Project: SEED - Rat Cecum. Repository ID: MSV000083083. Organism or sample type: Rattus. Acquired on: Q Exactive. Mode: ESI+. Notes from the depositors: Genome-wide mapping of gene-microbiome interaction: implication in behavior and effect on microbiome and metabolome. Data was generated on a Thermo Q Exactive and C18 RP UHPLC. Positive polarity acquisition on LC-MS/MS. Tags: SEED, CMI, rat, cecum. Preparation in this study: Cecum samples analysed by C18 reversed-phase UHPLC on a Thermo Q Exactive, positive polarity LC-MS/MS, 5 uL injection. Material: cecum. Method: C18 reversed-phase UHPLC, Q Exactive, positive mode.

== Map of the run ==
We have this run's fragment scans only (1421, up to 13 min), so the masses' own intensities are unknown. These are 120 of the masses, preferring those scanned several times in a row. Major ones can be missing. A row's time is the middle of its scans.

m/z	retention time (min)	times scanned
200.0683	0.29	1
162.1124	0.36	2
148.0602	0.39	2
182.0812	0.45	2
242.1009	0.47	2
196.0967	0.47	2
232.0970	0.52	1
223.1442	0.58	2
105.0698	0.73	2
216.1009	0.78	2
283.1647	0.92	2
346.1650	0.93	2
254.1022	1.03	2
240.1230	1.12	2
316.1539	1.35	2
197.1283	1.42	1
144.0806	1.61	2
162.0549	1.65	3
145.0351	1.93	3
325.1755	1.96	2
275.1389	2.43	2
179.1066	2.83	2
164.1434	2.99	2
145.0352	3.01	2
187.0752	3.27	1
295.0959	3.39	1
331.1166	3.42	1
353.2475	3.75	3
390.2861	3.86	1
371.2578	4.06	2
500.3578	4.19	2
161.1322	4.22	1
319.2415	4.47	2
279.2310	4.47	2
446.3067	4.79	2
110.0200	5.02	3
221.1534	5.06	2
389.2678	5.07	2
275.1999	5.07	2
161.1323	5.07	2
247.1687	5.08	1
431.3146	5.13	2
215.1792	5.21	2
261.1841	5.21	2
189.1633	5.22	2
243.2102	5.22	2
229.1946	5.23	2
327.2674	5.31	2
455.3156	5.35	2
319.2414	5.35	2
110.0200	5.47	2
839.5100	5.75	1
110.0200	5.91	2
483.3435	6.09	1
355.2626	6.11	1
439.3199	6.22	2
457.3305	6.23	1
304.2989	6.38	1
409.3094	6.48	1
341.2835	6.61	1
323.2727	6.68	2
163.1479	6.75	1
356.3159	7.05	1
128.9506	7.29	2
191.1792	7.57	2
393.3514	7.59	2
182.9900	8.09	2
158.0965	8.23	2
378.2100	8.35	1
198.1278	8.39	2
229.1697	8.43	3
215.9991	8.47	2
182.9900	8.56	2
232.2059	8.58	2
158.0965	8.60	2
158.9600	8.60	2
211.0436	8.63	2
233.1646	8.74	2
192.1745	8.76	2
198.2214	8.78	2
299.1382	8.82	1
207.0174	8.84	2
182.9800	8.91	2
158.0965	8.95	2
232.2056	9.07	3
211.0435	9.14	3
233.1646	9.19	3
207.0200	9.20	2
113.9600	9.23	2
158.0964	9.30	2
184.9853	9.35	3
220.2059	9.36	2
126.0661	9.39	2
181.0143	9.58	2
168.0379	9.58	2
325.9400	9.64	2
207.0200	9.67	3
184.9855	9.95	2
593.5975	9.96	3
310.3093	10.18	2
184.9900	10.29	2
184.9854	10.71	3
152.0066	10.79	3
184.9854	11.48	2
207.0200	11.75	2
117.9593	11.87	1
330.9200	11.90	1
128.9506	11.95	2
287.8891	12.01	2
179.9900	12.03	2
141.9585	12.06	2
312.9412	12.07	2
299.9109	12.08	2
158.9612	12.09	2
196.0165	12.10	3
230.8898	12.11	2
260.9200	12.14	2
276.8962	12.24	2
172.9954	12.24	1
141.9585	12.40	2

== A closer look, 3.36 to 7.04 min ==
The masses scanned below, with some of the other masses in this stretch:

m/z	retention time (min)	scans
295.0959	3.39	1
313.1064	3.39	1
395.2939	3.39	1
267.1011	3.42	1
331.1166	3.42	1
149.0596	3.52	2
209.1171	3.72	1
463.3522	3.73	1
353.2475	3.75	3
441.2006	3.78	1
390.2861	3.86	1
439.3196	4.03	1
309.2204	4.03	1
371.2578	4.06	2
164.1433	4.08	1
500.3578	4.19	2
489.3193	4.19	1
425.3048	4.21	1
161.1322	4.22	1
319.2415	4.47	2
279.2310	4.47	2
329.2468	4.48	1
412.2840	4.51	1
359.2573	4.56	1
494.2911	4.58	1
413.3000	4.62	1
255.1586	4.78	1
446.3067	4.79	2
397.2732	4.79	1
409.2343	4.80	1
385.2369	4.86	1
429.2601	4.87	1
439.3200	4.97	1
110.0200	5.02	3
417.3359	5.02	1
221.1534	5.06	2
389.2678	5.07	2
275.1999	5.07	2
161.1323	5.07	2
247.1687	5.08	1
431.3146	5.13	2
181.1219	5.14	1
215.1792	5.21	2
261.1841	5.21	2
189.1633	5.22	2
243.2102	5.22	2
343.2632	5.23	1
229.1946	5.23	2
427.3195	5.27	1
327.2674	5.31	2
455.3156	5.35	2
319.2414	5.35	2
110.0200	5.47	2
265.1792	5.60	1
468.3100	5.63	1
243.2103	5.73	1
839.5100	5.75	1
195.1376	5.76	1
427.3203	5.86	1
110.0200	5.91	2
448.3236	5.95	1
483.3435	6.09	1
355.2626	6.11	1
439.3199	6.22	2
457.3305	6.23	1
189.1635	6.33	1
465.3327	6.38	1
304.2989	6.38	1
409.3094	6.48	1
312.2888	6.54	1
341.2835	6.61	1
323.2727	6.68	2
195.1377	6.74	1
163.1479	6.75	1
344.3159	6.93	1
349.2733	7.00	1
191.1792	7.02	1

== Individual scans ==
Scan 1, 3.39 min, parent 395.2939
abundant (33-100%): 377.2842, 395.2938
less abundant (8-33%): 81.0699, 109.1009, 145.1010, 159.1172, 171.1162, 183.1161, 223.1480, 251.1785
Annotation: The ion is C27H39O2+. Likely class: Steroids and steroid derivatives.
Candidates for C27H42O4 [M+H-2H2O]+, with the chance of each:
Cryptogenin, CC(CO)CCC(=O)C(C)C1C(=O)CC2C3CC=C4CC(O)CCC4(C)C3CCC21C, p=0.17
CC(CO)CCC(=O)C(C)C1CCC2C3CC=C4CC(O)CCC4(C)C3CC(=O)C12C, p=0.03
other, p=0.80
Assigned peaks:
m/z 395.2938 C27H39O2+ (precursor)
m/z 377.2842 C27H37O+
m/z 251.1785 C19H23+
m/z 223.1480 C17H19+
m/z 183.1161 C14H15+
m/z 171.1162 C13H15+
m/z 159.1172 C12H15+
m/z 145.1010 C11H13+
m/z 109.1009 C8H13+
m/z 81.0699 C6H9+

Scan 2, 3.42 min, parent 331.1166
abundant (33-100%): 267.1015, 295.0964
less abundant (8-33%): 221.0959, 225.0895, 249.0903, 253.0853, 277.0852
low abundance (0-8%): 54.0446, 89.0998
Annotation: C18H19O6+; most likely C18H18O6 as [M+H]+. No structure assigned.
Candidates for C18H18O6 [M+H]+, with the chance of each:
O=C(O)CCc1ccc(O)c(-c2cc(CCC(=O)O)ccc2O)c1, p=0.26
O=C(O)CCc1ccc(Oc2cc(CCC(=O)O)ccc2O)cc1, p=0.08
other, p=0.66
Assigned peaks:
m/z 295.0964 C18H15O4+
m/z 277.0852 C18H13O3+
m/z 267.1015 C17H15O3+
m/z 253.0853 C16H13O3+
m/z 249.0903 C17H13O2+
m/z 221.0959 C16H13O+

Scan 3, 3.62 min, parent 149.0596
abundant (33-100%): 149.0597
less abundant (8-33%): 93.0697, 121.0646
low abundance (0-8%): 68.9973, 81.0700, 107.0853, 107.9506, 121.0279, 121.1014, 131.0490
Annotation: The ion is C9H9O2+.
Assigned peaks:
m/z 149.0597 C9H9O2+ (precursor)
m/z 131.0490 C9H7O+
m/z 121.0646 C8H9O+
m/z 121.0279 C7H5O2+
m/z 93.0697 C7H9+
m/z 68.9973 C3HO2+

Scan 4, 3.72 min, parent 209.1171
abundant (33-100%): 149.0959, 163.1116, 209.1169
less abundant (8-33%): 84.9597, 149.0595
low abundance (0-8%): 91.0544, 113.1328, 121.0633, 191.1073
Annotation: The ion is C12H17O3+.
Assigned peaks:
m/z 209.1169 C12H17O3+ (precursor)
m/z 191.1073 C12H15O2+
m/z 163.1116 C11H15O+
m/z 149.0959 C10H13O+
m/z 149.0595 C9H9O2+
m/z 91.0544 C7H7+

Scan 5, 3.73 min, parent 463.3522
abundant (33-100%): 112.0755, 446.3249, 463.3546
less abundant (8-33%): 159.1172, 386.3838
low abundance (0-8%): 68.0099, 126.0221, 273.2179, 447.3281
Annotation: Ion formula probably C27H47N2O4+.
Assigned peaks:
m/z 463.3546 C27H47N2O4+ (precursor)
m/z 446.3249 C27H44NO4+
m/z 273.2179 C14H29N2O3+
m/z 159.1172 C12H15+
m/z 112.0755 C6H10NO+

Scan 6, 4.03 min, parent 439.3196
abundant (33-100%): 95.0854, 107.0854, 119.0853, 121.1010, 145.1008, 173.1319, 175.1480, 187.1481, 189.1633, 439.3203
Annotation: The ion is C29H43O3+.
Candidates, with the chance of each:
CC1(C)CCC2=C(C1)C1=CCC3C4(C)CCC(O)C(C)(C=O)C4CCC3(C)C1(C)CC2=O as [M+H]+ (in silico), p=0.11
CC1(C)CC2C3=CCC4C5(C)CCC(O)C(C)(C=O)C5CCC4(C)C3(C)CC(=O)C2CC1O as [M+H-H2O]+, p=0.05
other, p=0.84
Assigned peaks:
m/z 439.3203 C29H43O3+ (precursor)
m/z 189.1633 C14H21+
m/z 187.1481 C14H19+
m/z 175.1480 C13H19+
m/z 173.1319 C13H17+
m/z 145.1008 C11H13+
m/z 121.1010 C9H13+
m/z 119.0853 C9H11+
m/z 107.0854 C8H11+
m/z 95.0854 C7H11+

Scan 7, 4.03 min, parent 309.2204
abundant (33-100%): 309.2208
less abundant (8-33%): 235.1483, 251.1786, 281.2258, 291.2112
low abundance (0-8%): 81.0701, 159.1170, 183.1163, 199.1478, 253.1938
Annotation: The ion is C22H29O+.
Assigned peaks:
m/z 309.2208 C22H29O+ (precursor)
m/z 291.2112 C22H27+
m/z 281.2258 C21H29+
m/z 251.1786 C19H23+
m/z 235.1483 C18H19+
m/z 199.1478 C15H19+
m/z 183.1163 C14H15+
m/z 159.1170 C12H15+
m/z 81.0701 C6H9+

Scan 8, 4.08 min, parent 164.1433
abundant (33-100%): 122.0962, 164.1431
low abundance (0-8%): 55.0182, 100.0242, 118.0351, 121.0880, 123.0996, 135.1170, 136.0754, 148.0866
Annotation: The ion is C11H18N+.
Assigned peaks:
m/z 164.1431 C11H18N+ (precursor)
m/z 122.0962 C8H12N+

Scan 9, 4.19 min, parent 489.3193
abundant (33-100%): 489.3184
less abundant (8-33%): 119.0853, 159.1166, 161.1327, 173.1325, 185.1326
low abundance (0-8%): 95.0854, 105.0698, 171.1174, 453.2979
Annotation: The ion is C29H45O6+.
Assigned peaks:
m/z 489.3184 C29H45O6+ (precursor)
m/z 453.2979 C29H41O4+
m/z 185.1326 C14H17+
m/z 173.1325 C13H17+
m/z 171.1174 C13H15+
m/z 161.1327 C12H17+
m/z 159.1166 C12H15+
m/z 119.0853 C9H11+
m/z 105.0698 C8H9+
m/z 95.0854 C7H11+

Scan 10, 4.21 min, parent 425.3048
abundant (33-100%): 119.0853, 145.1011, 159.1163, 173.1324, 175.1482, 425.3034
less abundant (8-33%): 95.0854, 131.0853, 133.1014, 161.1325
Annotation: The ion is C28H41O3+.
Assigned peaks:
m/z 425.3034 C28H41O3+ (precursor)
m/z 175.1482 C13H19+
m/z 173.1324 C13H17+
m/z 161.1325 C12H17+
m/z 159.1163 C12H15+
m/z 145.1011 C11H13+
m/z 133.1014 C10H13+
m/z 131.0853 C10H11+
m/z 119.0853 C9H11+
m/z 95.0854 C7H11+

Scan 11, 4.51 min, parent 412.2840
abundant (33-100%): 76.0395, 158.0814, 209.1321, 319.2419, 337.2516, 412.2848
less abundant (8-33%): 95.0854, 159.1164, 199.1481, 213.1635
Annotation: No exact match. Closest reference: Glycoursodeoxycholic acid, CC(CCC(=O)NCC(=O)O)C1CCC2C3C(O)CC4CC(O)CCC4(C)C3CCC12C ([M+H-2H2O]+ 414.3003), shifted by -2.0157 (-H2). Ion formula C26H38NO3+. The scaffold is a hypothesis.
Assigned peaks:
m/z 412.2848 C26H38NO3+ (precursor)
m/z 337.2516 C24H33O+
m/z 319.2419 C24H31+
m/z 213.1635 C16H21+
m/z 209.1321 C16H17+
m/z 199.1481 C15H19+
m/z 159.1164 C12H15+
m/z 158.0814 C7H12NO3+
m/z 95.0854 C7H11+
m/z 76.0395 C2H6NO2+

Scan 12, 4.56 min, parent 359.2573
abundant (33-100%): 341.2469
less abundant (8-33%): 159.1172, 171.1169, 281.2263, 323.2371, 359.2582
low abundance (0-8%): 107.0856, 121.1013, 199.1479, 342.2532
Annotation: The ion is C23H35O3+. Likely class: Steroids and steroid derivatives.
Assigned peaks:
m/z 359.2582 C23H35O3+ (precursor)
m/z 341.2469 C23H33O2+
m/z 323.2371 C23H31O+
m/z 281.2263 C21H29+
m/z 199.1479 C15H19+
m/z 171.1169 C13H15+
m/z 159.1172 C12H15+
m/z 121.1013 C9H13+
m/z 107.0856 C8H11+

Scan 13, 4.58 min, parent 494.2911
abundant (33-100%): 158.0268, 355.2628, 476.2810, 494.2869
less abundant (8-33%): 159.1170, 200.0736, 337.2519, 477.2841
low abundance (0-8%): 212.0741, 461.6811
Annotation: Losses from the precursor: H2O to 476.2810. Ranked ion formulas (unconfirmed): C27H44NO5S+, score 0.55. Assuming C27H44NO5S+: peaks explained: 476.2810 C27H42NO4S+, 355.2628 C24H35O2+, 337.2519 C24H33O+, 212.0741 C10H14NO2S+, 200.0736 C9H14NO2S+, 159.1170 C12H15+, 158.0268 C6H8NO2S+.

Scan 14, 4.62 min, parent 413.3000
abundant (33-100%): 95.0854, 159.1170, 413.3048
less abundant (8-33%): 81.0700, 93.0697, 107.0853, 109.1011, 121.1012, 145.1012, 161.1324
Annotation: Ranked ion formulas (unconfirmed): C22H41N2O5+, score 0.73. If right, neutral C22H40N2O5, [M+H]+. Assuming C22H41N2O5+: assigned product ions: 161.1324 C12H17+, 159.1170 C12H15+, 145.1012 C11H13+, 121.1012 C9H13+, 109.1011 C8H13+, 107.0853 C8H11+, 95.0854 C7H11+, 93.0697 C7H9+, 81.0700 C6H9+.

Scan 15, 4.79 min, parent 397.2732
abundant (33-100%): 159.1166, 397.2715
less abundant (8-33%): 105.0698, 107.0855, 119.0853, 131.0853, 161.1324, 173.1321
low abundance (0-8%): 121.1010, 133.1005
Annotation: Ion formula probably C26H37O3+.
Assigned peaks:
m/z 397.2715 C26H37O3+ (precursor)
m/z 173.1321 C13H17+
m/z 161.1324 C12H17+
m/z 159.1166 C12H15+
m/z 133.1005 C10H13+
m/z 131.0853 C10H11+
m/z 121.1010 C9H13+
m/z 119.0853 C9H11+
m/z 107.0855 C8H11+
m/z 105.0698 C8H9+

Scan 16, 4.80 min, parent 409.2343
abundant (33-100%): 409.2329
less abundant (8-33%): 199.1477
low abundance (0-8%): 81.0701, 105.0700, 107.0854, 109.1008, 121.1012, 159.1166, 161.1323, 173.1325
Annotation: The ion is C24H34NaO4+. Another ion of the same compound would help confirm this.
Assigned peaks:
m/z 409.2329 C24H34NaO4+ (precursor)
m/z 199.1477 C15H19+
m/z 173.1325 C13H17+
m/z 161.1323 C12H17+
m/z 159.1166 C12H15+
m/z 121.1012 C9H13+
m/z 109.1008 C8H13+
m/z 107.0854 C8H11+
m/z 105.0700 C8H9+
m/z 81.0701 C6H9+

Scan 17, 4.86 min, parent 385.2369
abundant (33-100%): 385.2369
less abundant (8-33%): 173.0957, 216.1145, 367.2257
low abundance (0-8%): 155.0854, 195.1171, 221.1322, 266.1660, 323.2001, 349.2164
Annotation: The ion is C24H33O4+.
Assigned peaks:
m/z 385.2369 C24H33O4+ (precursor)
m/z 367.2257 C24H31O3+
m/z 349.2164 C24H29O2+
m/z 323.2001 C22H27O2+
m/z 266.1660 C19H22O+•
m/z 221.1322 C17H17+
m/z 216.1145 C14H16O2+•
m/z 195.1171 C15H15+
m/z 173.0957 C12H13O+
m/z 155.0854 C12H11+

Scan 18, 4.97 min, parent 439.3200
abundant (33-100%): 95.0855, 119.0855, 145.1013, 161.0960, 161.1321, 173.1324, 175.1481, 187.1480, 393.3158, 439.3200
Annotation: The ion is C29H43O3+.
Assigned peaks:
m/z 439.3200 C29H43O3+ (precursor)
m/z 393.3158 C28H41O+
m/z 187.1480 C14H19+
m/z 175.1481 C13H19+
m/z 173.1324 C13H17+
m/z 161.1321 C12H17+
m/z 161.0960 C11H13O+
m/z 145.1013 C11H13+
m/z 119.0855 C9H11+
m/z 95.0855 C7H11+

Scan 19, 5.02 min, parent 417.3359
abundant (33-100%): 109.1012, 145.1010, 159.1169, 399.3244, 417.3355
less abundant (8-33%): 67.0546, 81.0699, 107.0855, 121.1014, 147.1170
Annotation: The ion is C27H45O3+. Likely class: Steroids and steroid derivatives.
Assigned peaks:
m/z 417.3355 C27H45O3+ (precursor)
m/z 399.3244 C27H43O2+
m/z 159.1169 C12H15+
m/z 147.1170 C11H15+
m/z 145.1010 C11H13+
m/z 121.1014 C9H13+
m/z 109.1012 C8H13+
m/z 107.0855 C8H11+
m/z 81.0699 C6H9+
m/z 67.0546 C5H7+

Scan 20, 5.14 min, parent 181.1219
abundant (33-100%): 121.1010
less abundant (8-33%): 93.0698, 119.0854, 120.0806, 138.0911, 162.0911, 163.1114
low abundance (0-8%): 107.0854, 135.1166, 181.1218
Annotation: Losses from the precursor: H2O to 163.1114, C2H4O2 to 121.1010. Ranked ion formulas (unconfirmed): C11H17O2+, score 0.88. Assuming C11H17O2+: peaks explained: 163.1114 C11H15O+, 135.1166 C10H15+, 121.1010 C9H13+, 119.0854 C9H11+, 107.0854 C8H11+, 93.0698 C7H9+.

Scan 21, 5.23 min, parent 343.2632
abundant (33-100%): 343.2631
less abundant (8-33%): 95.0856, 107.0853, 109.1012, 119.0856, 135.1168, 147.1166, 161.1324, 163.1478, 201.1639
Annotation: Ion formula probably C23H35O2+.
Candidates for C23H36O3 [M+H-H2O]+, with the chance of each:
CC(CCC(=O)O)C1CCC2C3CC=C4CC(O)CCC4C3CCC12C, p=0.07
COC(=O)C(C)C1CCC2C3=CCC4CC(O)CCC4(C)C3CCC21C, p=0.03
other, p=0.90
Assigned peaks:
m/z 343.2631 C23H35O2+ (precursor)
m/z 201.1639 C15H21+
m/z 163.1478 C12H19+
m/z 161.1324 C12H17+
m/z 147.1166 C11H15+
m/z 135.1168 C10H15+
m/z 119.0856 C9H11+
m/z 109.1012 C8H13+
m/z 107.0853 C8H11+
m/z 95.0856 C7H11+

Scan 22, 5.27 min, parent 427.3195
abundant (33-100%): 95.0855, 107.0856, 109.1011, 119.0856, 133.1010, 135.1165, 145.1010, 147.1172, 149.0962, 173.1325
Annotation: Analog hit: Enoxolone | CC1(C(=O)O)CCC2(C)CCC3(C)C(=C2C1)CC(=O)C1C2(C)CCC(O)C(C)(C)C2CCC13C | [M+H]+ | delta -44.0262 | -C2H4O. Ion C28H43O3+, neutral C28H42O3. The scaffold is a hypothesis.
Assigned peaks:
m/z 173.1325 C13H17+
m/z 149.0962 C10H13O+
m/z 147.1172 C11H15+
m/z 145.1010 C11H13+
m/z 135.1165 C10H15+
m/z 133.1010 C10H13+
m/z 119.0856 C9H11+
m/z 109.1011 C8H13+
m/z 107.0856 C8H11+
m/z 95.0855 C7H11+

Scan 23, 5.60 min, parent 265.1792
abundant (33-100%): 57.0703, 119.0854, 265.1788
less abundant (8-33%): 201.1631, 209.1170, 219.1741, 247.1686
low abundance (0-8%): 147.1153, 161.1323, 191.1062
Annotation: The ion is C16H25O3+.
Assigned peaks:
m/z 265.1788 C16H25O3+ (precursor)
m/z 247.1686 C16H23O2+
m/z 219.1741 C15H23O+
m/z 209.1170 C12H17O3+
m/z 201.1631 C15H21+
m/z 191.1062 C12H15O2+
m/z 161.1323 C12H17+
m/z 119.0854 C9H11+
m/z 57.0703 C4H9+

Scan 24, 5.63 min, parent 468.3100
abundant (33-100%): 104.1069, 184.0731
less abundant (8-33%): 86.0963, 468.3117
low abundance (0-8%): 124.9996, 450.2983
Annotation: The ion is C22H47NO7P+. Likely class: Glycerophospholipids.
Assigned peaks:
m/z 468.3117 C22H47NO7P+ (precursor)
m/z 450.2983 C22H45NO6P+
m/z 184.0731 C5H15NO4P+
m/z 104.1069 C5H14NO+
m/z 86.0963 C5H12N+

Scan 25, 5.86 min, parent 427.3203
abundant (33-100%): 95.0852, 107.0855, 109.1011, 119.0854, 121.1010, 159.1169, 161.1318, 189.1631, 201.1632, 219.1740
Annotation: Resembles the [M+H-2H2O]+ spectrum of Obeticholic acid (CCC1C(O)C2C3CCC(C(C)CCC(=O)O)C3(C)CCC2C2(C)CCC(O)CC12, m/z 385.3101); the precursor differs by +C2H2O. That gives C28H43O3+. The scaffold is a hypothesis.
Assigned peaks:
m/z 219.1740 C15H23O+
m/z 201.1632 C15H21+
m/z 189.1631 C14H21+
m/z 161.1318 C12H17+
m/z 159.1169 C12H15+
m/z 121.1010 C9H13+
m/z 119.0854 C9H11+
m/z 109.1011 C8H13+
m/z 107.0855 C8H11+
m/z 95.0852 C7H11+

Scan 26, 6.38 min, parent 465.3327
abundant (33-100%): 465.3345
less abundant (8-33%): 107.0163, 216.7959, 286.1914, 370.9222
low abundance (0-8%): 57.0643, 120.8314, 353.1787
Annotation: The ion is C29H46NaO3+. Another ion of the same compound would help confirm this.

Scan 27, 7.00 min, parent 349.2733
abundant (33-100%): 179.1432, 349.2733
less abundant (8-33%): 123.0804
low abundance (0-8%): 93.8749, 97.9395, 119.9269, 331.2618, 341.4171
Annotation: The ion is C22H37O3+.
Assigned peaks:
m/z 349.2733 C22H37O3+ (precursor)
m/z 331.2618 C22H35O2+
m/z 179.1432 C12H19O+
m/z 123.0804 C8H11O+

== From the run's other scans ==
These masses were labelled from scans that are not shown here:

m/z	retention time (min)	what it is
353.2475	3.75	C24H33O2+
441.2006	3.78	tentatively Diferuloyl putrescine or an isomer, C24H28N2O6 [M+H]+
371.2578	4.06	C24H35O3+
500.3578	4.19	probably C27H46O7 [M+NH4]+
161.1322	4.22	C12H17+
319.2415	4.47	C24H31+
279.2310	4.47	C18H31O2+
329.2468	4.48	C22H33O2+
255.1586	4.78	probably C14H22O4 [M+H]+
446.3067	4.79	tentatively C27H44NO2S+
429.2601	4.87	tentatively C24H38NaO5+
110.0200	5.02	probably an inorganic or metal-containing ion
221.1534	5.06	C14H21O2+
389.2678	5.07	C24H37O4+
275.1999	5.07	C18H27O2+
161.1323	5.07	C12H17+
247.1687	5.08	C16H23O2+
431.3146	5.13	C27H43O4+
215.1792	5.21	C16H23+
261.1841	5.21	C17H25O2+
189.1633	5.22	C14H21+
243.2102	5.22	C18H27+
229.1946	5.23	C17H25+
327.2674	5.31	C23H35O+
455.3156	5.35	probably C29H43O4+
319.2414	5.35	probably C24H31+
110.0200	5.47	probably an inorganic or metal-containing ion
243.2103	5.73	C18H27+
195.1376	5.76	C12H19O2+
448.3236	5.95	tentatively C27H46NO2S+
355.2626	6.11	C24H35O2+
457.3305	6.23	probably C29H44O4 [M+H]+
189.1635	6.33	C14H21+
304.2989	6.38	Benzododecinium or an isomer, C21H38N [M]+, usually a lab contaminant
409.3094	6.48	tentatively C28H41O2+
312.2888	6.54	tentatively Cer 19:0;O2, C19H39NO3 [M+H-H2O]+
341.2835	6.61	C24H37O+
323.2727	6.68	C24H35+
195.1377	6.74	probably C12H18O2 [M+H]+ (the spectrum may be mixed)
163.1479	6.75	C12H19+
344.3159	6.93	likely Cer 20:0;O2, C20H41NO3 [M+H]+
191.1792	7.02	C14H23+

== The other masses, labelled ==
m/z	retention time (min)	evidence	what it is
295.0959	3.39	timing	probably [M+H-2H2O]+ of the molecule that gives 331.1166 (C18H18O6)
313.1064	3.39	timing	probably [M+H-H2O]+ of the molecule that gives 331.1166 (C18H18O6)
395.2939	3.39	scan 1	C27H39O2+
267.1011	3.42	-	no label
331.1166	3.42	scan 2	probably C18H18O6 [M+H]+
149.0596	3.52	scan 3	C9H9O2+
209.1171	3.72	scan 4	C12H17O3+
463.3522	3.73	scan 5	tentatively C27H47N2O4+
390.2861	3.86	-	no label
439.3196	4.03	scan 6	C29H43O3+
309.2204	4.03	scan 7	C22H29O+
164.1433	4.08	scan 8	C11H18N+
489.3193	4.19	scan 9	C29H45O6+
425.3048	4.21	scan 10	C28H41O3+
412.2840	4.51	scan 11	C26H38NO3+
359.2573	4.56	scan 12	C23H35O3+
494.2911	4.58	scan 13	no label
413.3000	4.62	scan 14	no label
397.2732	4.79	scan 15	tentatively C26H37O3+
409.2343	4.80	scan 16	probably C24H34NaO4+
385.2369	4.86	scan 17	C24H33O4+
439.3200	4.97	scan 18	C29H43O3+
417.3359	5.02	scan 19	C27H45O3+
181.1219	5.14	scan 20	no label
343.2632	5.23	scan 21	tentatively C23H35O2+
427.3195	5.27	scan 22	probably C28H42O3 [M+H]+
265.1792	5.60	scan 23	C16H25O3+
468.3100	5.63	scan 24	C22H47NO7P+
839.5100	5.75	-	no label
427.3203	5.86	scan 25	C28H43O3+
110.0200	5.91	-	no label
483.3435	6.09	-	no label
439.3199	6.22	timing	probably [M+H-H2O]+ of the molecule that gives 457.3305 (C29H44O4)
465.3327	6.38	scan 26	probably C29H46NaO3+
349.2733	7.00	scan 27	C22H37O3+

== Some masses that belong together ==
- At 3.42 min, 3 masses probably come from one molecule, C18H18O6: 331.1166 [M+H]+, 313.1064 [M+H-H2O]+ and 295.0959 [M+H-2H2O]+.
- At 6.23 min, 2 masses probably come from one molecule, C29H44O4: 457.3305 [M+H]+ and 439.3199 [M+H-H2O]+.